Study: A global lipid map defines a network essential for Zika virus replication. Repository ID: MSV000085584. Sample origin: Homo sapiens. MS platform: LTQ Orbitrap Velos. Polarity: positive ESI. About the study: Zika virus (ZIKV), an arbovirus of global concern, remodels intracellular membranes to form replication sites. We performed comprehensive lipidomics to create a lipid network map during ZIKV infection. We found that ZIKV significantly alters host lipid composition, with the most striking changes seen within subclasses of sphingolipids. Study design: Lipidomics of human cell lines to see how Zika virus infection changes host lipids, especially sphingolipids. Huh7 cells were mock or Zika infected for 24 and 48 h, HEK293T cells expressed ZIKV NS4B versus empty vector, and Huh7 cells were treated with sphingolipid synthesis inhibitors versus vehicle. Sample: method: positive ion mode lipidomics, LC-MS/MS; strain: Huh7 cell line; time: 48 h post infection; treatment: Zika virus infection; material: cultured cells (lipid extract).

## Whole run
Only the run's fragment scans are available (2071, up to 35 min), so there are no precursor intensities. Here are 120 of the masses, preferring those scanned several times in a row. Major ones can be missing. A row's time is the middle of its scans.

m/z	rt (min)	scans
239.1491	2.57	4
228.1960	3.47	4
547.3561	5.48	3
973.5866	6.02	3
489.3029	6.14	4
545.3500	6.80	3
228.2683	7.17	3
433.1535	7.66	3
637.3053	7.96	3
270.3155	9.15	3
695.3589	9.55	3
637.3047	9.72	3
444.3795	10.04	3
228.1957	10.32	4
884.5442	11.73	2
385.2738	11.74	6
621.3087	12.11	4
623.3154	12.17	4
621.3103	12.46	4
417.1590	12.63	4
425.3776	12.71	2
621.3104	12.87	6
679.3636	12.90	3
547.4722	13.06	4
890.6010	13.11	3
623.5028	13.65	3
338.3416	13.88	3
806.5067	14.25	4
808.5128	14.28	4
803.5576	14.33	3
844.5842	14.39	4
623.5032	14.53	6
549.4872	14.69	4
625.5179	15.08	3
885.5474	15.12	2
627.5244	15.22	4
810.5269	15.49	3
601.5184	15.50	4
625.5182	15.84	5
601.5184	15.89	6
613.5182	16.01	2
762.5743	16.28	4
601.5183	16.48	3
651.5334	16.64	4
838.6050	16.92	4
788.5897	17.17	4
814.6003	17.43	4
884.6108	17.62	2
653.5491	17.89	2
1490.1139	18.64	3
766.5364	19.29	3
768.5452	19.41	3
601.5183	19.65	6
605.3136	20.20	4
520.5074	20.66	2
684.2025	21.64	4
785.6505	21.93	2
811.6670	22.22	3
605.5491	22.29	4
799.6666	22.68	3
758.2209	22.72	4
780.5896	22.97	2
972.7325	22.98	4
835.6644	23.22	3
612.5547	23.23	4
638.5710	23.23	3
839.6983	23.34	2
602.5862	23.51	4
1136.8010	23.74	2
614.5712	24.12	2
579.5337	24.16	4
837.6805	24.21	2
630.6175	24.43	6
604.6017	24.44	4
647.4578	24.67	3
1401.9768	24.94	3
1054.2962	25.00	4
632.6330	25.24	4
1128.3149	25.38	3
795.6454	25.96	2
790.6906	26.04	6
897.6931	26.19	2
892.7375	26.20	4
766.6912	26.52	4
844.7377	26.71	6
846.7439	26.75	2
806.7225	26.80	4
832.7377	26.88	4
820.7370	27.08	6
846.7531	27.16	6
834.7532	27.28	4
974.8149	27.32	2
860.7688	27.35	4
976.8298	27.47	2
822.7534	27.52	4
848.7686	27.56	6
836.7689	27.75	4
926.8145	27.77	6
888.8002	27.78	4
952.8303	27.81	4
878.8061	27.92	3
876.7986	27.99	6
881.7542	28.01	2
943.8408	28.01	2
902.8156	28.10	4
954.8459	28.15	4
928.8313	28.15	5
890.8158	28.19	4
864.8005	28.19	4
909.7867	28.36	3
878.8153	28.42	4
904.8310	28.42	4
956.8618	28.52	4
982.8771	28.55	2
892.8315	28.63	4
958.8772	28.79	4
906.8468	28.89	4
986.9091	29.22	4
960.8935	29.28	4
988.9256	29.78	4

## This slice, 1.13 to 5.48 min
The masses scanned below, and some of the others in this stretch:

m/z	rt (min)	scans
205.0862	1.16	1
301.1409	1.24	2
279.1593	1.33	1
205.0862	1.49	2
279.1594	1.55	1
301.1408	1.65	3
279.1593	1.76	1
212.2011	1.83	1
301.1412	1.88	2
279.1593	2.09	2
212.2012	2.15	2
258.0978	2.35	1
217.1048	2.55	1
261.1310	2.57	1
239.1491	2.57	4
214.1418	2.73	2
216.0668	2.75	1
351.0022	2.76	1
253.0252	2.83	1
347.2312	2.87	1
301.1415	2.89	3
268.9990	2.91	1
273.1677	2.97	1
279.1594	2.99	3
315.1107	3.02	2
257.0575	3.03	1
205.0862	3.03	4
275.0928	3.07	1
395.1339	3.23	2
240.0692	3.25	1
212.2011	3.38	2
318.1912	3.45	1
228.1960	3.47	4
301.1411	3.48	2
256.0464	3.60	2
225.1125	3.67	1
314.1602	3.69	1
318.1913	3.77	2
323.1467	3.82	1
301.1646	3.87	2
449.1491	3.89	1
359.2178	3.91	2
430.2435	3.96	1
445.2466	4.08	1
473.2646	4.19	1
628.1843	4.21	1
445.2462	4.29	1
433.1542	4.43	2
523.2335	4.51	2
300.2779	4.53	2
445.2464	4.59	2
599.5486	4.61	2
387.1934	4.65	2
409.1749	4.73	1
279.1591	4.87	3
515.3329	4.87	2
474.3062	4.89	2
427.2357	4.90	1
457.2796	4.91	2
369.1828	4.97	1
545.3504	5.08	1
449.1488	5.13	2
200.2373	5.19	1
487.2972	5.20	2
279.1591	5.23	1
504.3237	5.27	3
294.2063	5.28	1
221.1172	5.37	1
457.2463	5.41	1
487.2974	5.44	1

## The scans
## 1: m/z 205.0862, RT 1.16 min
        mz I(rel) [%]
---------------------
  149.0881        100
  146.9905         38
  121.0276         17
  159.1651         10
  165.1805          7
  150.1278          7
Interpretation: Likely inorganic or metal-containing ion. A better scan would help confirm this.

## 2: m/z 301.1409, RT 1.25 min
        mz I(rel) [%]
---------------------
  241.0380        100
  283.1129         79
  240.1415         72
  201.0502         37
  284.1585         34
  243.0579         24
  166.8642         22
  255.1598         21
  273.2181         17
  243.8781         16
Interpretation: Ion formula probably C16H22NaO4+. This ion alone may not settle the call. Much of the strong signal is not assigned to this ion.

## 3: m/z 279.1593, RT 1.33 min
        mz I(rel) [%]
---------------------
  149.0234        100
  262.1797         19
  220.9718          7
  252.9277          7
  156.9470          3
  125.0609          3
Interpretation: Ion C16H23O4+, likely [M+H]+ of C16H22O4; structure open. Class: Benzene and substituted derivatives. A better scan would help confirm this.
Peak formulas, by exact mass:
  149.0234 C8H5O3+ loss of C8H18O

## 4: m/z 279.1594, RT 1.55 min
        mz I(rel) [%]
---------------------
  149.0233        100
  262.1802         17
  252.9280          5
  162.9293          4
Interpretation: Ion C16H23O4+, likely [M+H]+ of C16H22O4; structure open. Class: Benzene and substituted derivatives. A better scan would help confirm this.
Peak formulas, by exact mass:
  149.0233 C8H5O3+ loss of C8H18O

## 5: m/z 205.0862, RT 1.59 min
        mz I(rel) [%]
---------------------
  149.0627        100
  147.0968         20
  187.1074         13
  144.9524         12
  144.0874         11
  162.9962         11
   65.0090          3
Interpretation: Likely inorganic or metal-containing ion. A better scan would help confirm this.

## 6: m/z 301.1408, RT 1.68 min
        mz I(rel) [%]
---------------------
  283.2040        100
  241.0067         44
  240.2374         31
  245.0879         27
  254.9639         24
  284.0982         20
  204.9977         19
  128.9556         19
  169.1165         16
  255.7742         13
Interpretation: Ion formula C16H22NaO4+; adduct and structure open. This ion alone may not settle the call. Much of the strong signal is not assigned to this ion.

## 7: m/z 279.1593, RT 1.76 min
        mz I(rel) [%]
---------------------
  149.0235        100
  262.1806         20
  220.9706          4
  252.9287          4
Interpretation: Ion C16H23O4+, likely [M+H]+ of C16H22O4; structure open. Class: Benzene and substituted derivatives. A better scan would help confirm this.
Peak formulas, by exact mass:
  149.0235 C8H5O3+ loss of C8H18O
Ranked candidates for C16H22O4 [M+H]+:
  21% Octyl hydrogen phthalate, CCCCCCCCOC(=O)c1ccccc1C(=O)O
  3% Dibutyl phthalate, CCCCOC(=O)c1ccccc1C(=O)OCCCC
  76% something else

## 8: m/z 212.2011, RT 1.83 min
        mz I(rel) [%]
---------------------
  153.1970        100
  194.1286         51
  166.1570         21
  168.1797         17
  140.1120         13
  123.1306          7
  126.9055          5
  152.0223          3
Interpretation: Ion formula probably C13H26NO+. A better scan would help confirm this. Much of the strong signal is not assigned to this ion.

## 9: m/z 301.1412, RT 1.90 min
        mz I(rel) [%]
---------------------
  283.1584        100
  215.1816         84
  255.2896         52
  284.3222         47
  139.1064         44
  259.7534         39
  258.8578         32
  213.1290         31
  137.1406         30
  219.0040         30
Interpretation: Ion formula probably C16H22NaO4+. This ion alone may not settle the call.

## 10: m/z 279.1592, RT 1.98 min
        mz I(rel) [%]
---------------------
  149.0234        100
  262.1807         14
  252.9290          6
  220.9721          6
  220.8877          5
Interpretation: Ion C16H23O4+, likely [M+H]+ of C16H22O4; structure open. Class: Benzene and substituted derivatives. A better scan would help confirm this.
Peak formulas, by exact mass:
  149.0234 C8H5O3+ loss of C8H18O

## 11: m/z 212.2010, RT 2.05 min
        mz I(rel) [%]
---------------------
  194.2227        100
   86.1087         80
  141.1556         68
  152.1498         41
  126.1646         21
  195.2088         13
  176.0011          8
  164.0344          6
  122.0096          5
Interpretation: Ion formula probably C13H26NO+. A better scan would help confirm this. Much of the strong signal is not assigned to this ion.

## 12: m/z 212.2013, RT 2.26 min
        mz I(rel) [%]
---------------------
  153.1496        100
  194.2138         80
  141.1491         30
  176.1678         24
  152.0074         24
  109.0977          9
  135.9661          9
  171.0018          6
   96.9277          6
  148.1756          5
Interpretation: Ion formula probably C13H26NO+. A better scan would help confirm this. Much of the strong signal is not assigned to this ion.

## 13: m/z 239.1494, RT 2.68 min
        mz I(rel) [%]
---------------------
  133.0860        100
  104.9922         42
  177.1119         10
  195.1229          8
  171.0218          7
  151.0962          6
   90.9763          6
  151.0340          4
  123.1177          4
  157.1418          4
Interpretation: [M+H]+ of C10H22O6, probably pentaethylene glycol, OCCOCCOCCOCCOCCO. Class: Organooxygen compounds.
Peak formulas, by exact mass:
  123.1177 C9H15+
  133.0860 C6H13O3+ (*CCOCCOCCO)
  151.0962 C6H15O4+ (*OCCOCCOCCO)
  177.1119 C8H17O4+ (*CCOCCOCCOCCO)
  195.1229 C8H19O5+ loss of C2H4O
Ranked candidates for C10H22O6 [M+H]+:
  81% pentaethylene glycol, OCCOCCOCCOCCOCCO
  19% something else

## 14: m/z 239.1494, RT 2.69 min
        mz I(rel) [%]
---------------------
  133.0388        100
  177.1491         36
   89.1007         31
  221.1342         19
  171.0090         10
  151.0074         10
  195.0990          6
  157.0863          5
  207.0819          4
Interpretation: Ion formula C10H23O6+; adduct and structure open. A better scan would help confirm this. Much of the strong signal is not assigned to this ion.

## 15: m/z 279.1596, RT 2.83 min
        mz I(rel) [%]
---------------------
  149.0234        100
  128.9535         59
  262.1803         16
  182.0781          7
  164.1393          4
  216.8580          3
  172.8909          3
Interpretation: Ion C16H23O4+, likely [M+H]+ of C16H22O4; structure open. Class: Benzene and substituted derivatives. A better scan would help confirm this.
Peak formulas, by exact mass:
  149.0234 C8H5O3+ loss of C8H18O
Ranked candidates for C16H22O4 [M+H]+:
  29% Dibutyl phthalate, CCCCOC(=O)c1ccccc1C(=O)OCCCC
  9% Diisobutyl phthalate, CC(C)COC(=O)c1ccccc1C(=O)OCC(C)C
  6% MEHP, CCCCC(CC)COC(=O)c1ccccc1C(=O)O
  4% Octyl hydrogen phthalate, CCCCCCCCOC(=O)c1ccccc1C(=O)O
  52% something else

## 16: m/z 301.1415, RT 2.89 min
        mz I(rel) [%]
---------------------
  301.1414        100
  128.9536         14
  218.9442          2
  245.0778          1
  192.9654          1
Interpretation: Ion formula probably C16H22NaO4+. This ion alone may not settle the call.

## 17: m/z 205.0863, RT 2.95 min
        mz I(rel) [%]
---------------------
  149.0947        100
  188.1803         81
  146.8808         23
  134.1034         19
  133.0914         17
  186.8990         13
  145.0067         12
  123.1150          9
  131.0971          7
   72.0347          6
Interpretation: Likely siloxane background ion. A better scan would help confirm this.

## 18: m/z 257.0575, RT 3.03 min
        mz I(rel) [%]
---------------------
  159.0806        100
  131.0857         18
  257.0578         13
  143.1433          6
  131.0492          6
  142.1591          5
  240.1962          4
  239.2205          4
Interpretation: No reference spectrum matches. Formula candidates: C11H14O5P+, score 0.34. Precursor loses H3PO4 to 159.0806. Fragments with one fitting formula: 131.0857 C10H11+.

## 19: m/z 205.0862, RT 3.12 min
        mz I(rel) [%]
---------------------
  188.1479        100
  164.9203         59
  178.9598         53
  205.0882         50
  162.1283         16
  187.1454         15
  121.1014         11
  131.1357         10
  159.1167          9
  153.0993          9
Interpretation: Likely inorganic or metal-containing ion. A better scan would help confirm this.

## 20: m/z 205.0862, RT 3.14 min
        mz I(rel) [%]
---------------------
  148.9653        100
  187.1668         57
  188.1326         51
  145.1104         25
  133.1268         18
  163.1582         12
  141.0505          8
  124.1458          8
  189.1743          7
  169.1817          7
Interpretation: Likely inorganic or metal-containing ion. A better scan would help confirm this.

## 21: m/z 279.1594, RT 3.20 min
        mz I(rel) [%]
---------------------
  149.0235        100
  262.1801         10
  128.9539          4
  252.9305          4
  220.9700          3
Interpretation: Ion C16H23O4+, likely [M+H]+ of C16H22O4; structure open. Class: Benzene and substituted derivatives. A better scan would help confirm this.
Peak formulas, by exact mass:
  149.0235 C8H5O3+ loss of C8H18O
Ranked candidates for C16H22O4 [M+H]+:
  29% Dibutyl phthalate, CCCCOC(=O)c1ccccc1C(=O)OCCCC
  9% Diisobutyl phthalate, CC(C)COC(=O)c1ccccc1C(=O)OCC(C)C
  6% MEHP, CCCCC(CC)COC(=O)c1ccccc1C(=O)O
  4% Octyl hydrogen phthalate, CCCCCCCCOC(=O)c1ccccc1C(=O)O
  52% something else

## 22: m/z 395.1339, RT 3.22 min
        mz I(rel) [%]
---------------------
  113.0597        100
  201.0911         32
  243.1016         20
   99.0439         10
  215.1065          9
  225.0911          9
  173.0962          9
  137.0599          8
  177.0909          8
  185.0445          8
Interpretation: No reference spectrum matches. Formula candidates: C20H19N4O5+, score 0.52; C19H23O9+, score 0.37. If right, neutral C20H18N4O5, [M+H]+. Assuming C20H19N4O5+: assigned ions: 243.1016 C15H15O3+, 225.0911 C15H13O2+, 215.1065 C14H15O2+, 201.0911 C13H13O2+, 185.0445 C8H9O5+, 177.0909 C11H13O2+, 173.0962 C12H13O+, 137.0599 C8H9O2+, 113.0597 C6H9O2+, 99.0439 C5H7O2+.

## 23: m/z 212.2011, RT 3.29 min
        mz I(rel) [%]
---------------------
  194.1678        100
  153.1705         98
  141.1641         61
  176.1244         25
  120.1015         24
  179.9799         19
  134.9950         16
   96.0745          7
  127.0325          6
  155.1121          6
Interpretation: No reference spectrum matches. No formula scored well. Fragments with one fitting formula: 141.1641 C10H21+.

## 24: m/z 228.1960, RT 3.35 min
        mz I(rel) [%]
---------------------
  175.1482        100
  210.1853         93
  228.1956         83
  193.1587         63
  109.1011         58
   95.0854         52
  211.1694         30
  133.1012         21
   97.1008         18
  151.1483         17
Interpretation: Ion formula C13H26NO2+; adduct and structure open. Class: Fatty Acyls.
Peak formulas, by exact mass:
  95.0854 C7H11+ loss of C6H15NO2
  97.1008 C7H13+ loss of C6H13NO2
  109.1011 C8H13+ loss of C5H13NO2
  133.1012 C10H13+
  151.1483 C11H19+ loss of C2H7NO2
  175.1482 C13H19+ loss of 2 H2O + NH3
  193.1587 C13H21O+ loss of H2O + NH3
  210.1853 C13H24NO+ loss of H2O
  211.1694 C13H23O2+ loss of NH3
  228.1956 precursor

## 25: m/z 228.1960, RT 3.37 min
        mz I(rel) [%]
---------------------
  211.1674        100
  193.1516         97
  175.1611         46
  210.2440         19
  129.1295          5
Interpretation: Ion formula C13H26NO2+; adduct and structure open. A better scan would help confirm this. Much of the strong signal is not assigned to this ion.

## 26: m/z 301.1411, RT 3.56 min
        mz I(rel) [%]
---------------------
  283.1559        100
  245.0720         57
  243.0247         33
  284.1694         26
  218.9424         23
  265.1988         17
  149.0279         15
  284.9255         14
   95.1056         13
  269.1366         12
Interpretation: Ion formula C16H22NaO4+; adduct and structure open. This ion alone may not settle the call. Much of the strong signal is not assigned to this ion.

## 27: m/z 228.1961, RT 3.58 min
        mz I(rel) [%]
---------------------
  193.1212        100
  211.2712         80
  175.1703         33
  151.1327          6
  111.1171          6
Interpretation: Ion formula C13H26NO2+; adduct and structure open. A better scan would help confirm this. Much of the strong signal is not assigned to this ion.

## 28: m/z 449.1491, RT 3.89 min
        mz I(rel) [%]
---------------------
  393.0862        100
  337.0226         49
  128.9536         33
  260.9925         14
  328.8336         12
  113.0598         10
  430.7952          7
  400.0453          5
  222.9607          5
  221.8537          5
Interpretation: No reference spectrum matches. No formula scored well. Precursor loses C4H8 to 393.0862. Fragments with one fitting formula: 113.0598 C6H9O2+.

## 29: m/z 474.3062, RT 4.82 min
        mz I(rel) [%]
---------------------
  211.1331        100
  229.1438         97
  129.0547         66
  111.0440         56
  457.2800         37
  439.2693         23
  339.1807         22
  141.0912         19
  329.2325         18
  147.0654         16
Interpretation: Ion formula C24H44NO8+; adduct and structure open.
Peak formulas, by exact mass:
  111.0440 C6H7O2+
  129.0547 C6H9O3+
  141.0912 C8H13O2+
  147.0654 C6H11O4+
  211.1331 C12H19O3+
  229.1438 C12H21O4+
  329.2325 C18H33O5+ loss of C6H11NO3
  439.2693 C24H39O7+ loss of H2O + NH3
  457.2800 C24H41O8+ loss of NH3

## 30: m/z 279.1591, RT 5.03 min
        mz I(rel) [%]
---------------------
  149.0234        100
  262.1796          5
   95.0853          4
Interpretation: Ion C16H23O4+, likely [M+H]+ of C16H22O4; structure open. Class: Benzene and substituted derivatives.
Peak formulas, by exact mass:
  149.0234 C8H5O3+ loss of C8H18O

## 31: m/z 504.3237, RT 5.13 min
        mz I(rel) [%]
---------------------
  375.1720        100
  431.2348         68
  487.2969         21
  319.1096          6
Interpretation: Ion formula probably C29H47NO4P+.
Peak formulas, by exact mass:
  319.1096 C17H20O4P+ loss of C12H27N
  375.1720 C21H28O4P+ loss of C8H19N
  431.2348 C25H36O4P+ loss of C4H11N
  487.2969 C29H44O4P+ loss of NH3
Ranked candidates for C29H43O4P [M+NH4]+:
  47% CC(C)(C)c1cc2c(c(C(C)(C)C)c1)OP(=O)(O)Oc1c(cc(C(C)(C)C)cc1C(C)(C)C)C2
  53% something else

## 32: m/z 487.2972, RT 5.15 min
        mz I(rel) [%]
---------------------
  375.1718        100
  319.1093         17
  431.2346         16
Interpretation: Tentatively CC(C)(C)c1cc2c(c(C(C)(C)C)c1)OP(=O)(O)Oc1c(cc(C(C)(C)C)cc1C(C)(C)C)C2 (C29H43O4P, [M+H]+). Class: Organic phosphoric acids and derivatives.
Peak formulas, by exact mass:
  319.1093 C17H20O4P+ loss of C12H24
  375.1718 C21H28O4P+ loss of C8H16
  431.2346 C25H36O4P+ loss of C4H8
Ranked candidates for C29H43O4P [M+H]+:
  53% CC(C)(C)c1cc2c(c(C(C)(C)C)c1)OP(=O)(O)Oc1c(cc(C(C)(C)C)cc1C(C)(C)C)C2
  4% CC(C)(C)c1ccc2c(C(C)(C)C)c1Cc1c(C(C)(C)C)ccc(c1C(C)(C)C)OP(=O)(O)O2
  4% COP1(=O)Oc2c(cc(C(C)(C)C)cc2C(C)(C)C)-c2cc(C(C)(C)C)cc(C(C)(C)C)c2O1
  4% CC(C)(C)c1cc2c(c(C(C)(C)C)c1)Cc1c(cc(C(C)(C)C)cc1C(C)(C)C)OP(=O)(O)O2
  35% something else

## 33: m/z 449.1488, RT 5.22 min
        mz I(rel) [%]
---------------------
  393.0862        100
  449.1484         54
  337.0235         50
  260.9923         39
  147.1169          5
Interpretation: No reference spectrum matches. Formula candidates: C19H31O8P2+, score 0.17. Precursor loses C4H8 to 393.0862. Fragments with one fitting formula: 147.1169 C11H15+.

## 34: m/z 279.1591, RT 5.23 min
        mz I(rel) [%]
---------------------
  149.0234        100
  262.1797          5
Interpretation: Ion C16H23O4+, likely [M+H]+ of C16H22O4; structure open. Class: Benzene and substituted derivatives.
Peak formulas, by exact mass:
  149.0234 C8H5O3+ loss of C8H18O

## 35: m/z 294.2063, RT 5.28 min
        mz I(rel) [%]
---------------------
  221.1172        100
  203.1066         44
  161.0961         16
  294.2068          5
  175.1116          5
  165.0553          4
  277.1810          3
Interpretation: Ion formula C17H28NO3+; adduct and structure open. Class: Benzene and substituted derivatives.
Peak formulas, by exact mass:
  161.0961 C11H13O+ loss of C6H15NO2
  175.1116 C12H15O+ loss of C5H13NO2
  221.1172 C13H17O3+ loss of C4H11N
  294.2068 precursor

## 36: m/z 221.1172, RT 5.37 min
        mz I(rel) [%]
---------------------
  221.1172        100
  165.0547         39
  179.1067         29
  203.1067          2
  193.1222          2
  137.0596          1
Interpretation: Ion formula C13H17O3+; adduct and structure open.
Peak formulas, by exact mass:
  165.0547 C9H9O3+ loss of C4H8
  179.1067 C11H15O2+ loss of C2H2O
  193.1222 C12H17O2+ loss of CO
  203.1067 C13H15O2+ loss of H2O
  221.1172 precursor

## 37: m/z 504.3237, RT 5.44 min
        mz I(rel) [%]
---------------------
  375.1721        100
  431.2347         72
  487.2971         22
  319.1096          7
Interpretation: Ion formula probably C29H47NO4P+.
Peak formulas, by exact mass:
  319.1096 C17H20O4P+ loss of C12H27N
  375.1721 C21H28O4P+ loss of C8H19N
  431.2347 C25H36O4P+ loss of C4H11N
  487.2971 C29H44O4P+ loss of NH3
Ranked candidates for C29H43O4P [M+NH4]+:
  47% CC(C)(C)c1cc2c(c(C(C)(C)C)c1)OP(=O)(O)Oc1c(cc(C(C)(C)C)cc1C(C)(C)C)C2
  53% something else

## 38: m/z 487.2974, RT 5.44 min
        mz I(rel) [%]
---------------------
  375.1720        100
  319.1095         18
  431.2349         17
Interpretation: Tentatively CC(C)(C)c1cc2c(c(C(C)(C)C)c1)OP(=O)(O)Oc1c(cc(C(C)(C)C)cc1C(C)(C)C)C2 (C29H43O4P, [M+H]+). Class: Organic phosphoric acids and derivatives.
Peak formulas, by exact mass:
  319.1095 C17H20O4P+ loss of C12H24
  375.1720 C21H28O4P+ loss of C8H16
  431.2349 C25H36O4P+ loss of C4H8
Ranked candidates for C29H43O4P [M+H]+:
  54% CC(C)(C)c1cc2c(c(C(C)(C)C)c1)OP(=O)(O)Oc1c(cc(C(C)(C)C)cc1C(C)(C)C)C2
  4% CC(C)(C)c1ccc2c(C(C)(C)C)c1Cc1c(C(C)(C)C)ccc(c1C(C)(C)C)OP(=O)(O)O2
  4% COP1(=O)Oc2c(cc(C(C)(C)C)cc2C(C)(C)C)-c2cc(C(C)(C)C)cc(C(C)(C)C)c2O1
  4% CC(C)(C)c1cc2c(c(C(C)(C)C)c1)Cc1c(cc(C(C)(C)C)cc1C(C)(C)C)OP(=O)(O)O2
  34% something else

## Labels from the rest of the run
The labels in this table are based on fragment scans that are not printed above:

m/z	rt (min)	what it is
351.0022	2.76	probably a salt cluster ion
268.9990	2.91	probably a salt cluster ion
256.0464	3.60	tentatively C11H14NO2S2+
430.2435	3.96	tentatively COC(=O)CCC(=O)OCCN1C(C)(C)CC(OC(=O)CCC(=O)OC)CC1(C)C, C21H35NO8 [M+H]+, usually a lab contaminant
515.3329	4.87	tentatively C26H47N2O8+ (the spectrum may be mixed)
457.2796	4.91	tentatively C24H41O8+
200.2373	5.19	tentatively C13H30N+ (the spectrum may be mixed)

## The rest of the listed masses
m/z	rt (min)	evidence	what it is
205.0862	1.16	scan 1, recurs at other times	probably an inorganic or metal-containing ion (perhaps background, or a peak's tail)
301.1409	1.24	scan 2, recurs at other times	tentatively C16H22NaO4+ (the spectrum may be mixed) (perhaps background, or a peak's tail)
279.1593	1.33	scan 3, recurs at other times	probably C16H22O4 [M+H]+ (perhaps background, or a peak's tail)
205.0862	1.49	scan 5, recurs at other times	probably an inorganic or metal-containing ion (perhaps background, or a peak's tail)
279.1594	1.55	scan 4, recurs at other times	probably C16H22O4 [M+H]+ (perhaps background, or a peak's tail)
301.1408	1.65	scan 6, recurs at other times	probably C16H22NaO4+ (the spectrum may be mixed) (perhaps background, or a peak's tail)
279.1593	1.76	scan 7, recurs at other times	probably C16H22O4 [M+H]+ (perhaps background, or a peak's tail)
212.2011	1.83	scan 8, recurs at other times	tentatively C13H26NO+ (the spectrum may be mixed) (perhaps background, or a peak's tail)
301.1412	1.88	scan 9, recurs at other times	tentatively C16H22NaO4+ (perhaps background, or a peak's tail)
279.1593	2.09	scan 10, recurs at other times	probably C16H22O4 [M+H]+ (perhaps background, or a peak's tail)
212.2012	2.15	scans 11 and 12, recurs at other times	tentatively C13H26NO+ (the spectrum may be mixed) (perhaps background, or a peak's tail)
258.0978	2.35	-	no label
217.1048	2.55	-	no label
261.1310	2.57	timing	probably [M+Na]+ of the molecule that gives 239.1491 (likely pentaethylene glycol), usually a lab contaminant
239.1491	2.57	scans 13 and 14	likely pentaethylene glycol, C10H22O6 [M+H]+, usually a lab contaminant
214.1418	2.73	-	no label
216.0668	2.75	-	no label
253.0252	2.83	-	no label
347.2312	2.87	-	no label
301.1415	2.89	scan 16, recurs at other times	tentatively C16H22NaO4+ (perhaps background, or a peak's tail)
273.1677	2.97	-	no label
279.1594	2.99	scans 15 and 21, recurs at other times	probably C16H22O4 [M+H]+ (perhaps background, or a peak's tail)
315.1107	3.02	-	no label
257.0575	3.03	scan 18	no label
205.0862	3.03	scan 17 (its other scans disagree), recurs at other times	probably a siloxane background ion (perhaps background, or a peak's tail)
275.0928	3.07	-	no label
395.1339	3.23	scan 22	no label
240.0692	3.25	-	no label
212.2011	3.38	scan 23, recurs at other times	no label (perhaps background, or a peak's tail)
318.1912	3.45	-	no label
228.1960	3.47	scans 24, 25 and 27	C13H26NO2+
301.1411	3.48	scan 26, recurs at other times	probably C16H22NaO4+ (the spectrum may be mixed) (perhaps background, or a peak's tail)
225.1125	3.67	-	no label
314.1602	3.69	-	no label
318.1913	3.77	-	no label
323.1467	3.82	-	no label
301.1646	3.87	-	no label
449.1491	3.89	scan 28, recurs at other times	no label (perhaps background, or a peak's tail)
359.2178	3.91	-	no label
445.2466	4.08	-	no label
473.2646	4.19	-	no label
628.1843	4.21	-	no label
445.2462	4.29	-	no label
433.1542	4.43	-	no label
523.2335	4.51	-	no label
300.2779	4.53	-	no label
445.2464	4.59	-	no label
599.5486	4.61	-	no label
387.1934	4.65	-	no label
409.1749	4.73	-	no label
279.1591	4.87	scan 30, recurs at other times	probably C16H22O4 [M+H]+ (perhaps background, or a peak's tail)
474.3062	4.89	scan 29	C24H44NO8+
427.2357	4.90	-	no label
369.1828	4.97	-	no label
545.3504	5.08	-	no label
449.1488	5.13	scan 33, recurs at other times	no label (perhaps background, or a peak's tail)
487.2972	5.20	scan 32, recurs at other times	tentatively CC(C)(C)c1cc2c(c(C(C)(C)C)c1)OP(=O)(O)Oc1c(cc(C(C)(C)C)cc1C(C)(C)C)C2, C29H43O4P [M+H]+, usually a lab contaminant (perhaps background, or a peak's tail)
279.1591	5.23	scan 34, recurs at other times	probably C16H22O4 [M+H]+ (perhaps background, or a peak's tail)
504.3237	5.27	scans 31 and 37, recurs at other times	tentatively C29H47NO4P+ (perhaps background, or a peak's tail)
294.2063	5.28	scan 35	C17H28NO3+
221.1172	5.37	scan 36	C13H17O3+
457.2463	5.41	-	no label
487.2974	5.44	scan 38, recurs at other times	tentatively CC(C)(C)c1cc2c(c(C(C)(C)C)c1)OP(=O)(O)Oc1c(cc(C(C)(C)C)cc1C(C)(C)C)C2, C29H43O4P [M+H]+, usually a lab contaminant (perhaps background, or a peak's tail)

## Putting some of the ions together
- At 2.57 min, 2 masses probably come from one molecule, likely pentaethylene glycol (C10H22O6), usually a lab contaminant: 239.1491 [M+H]+ and 261.1310 [M+Na]+.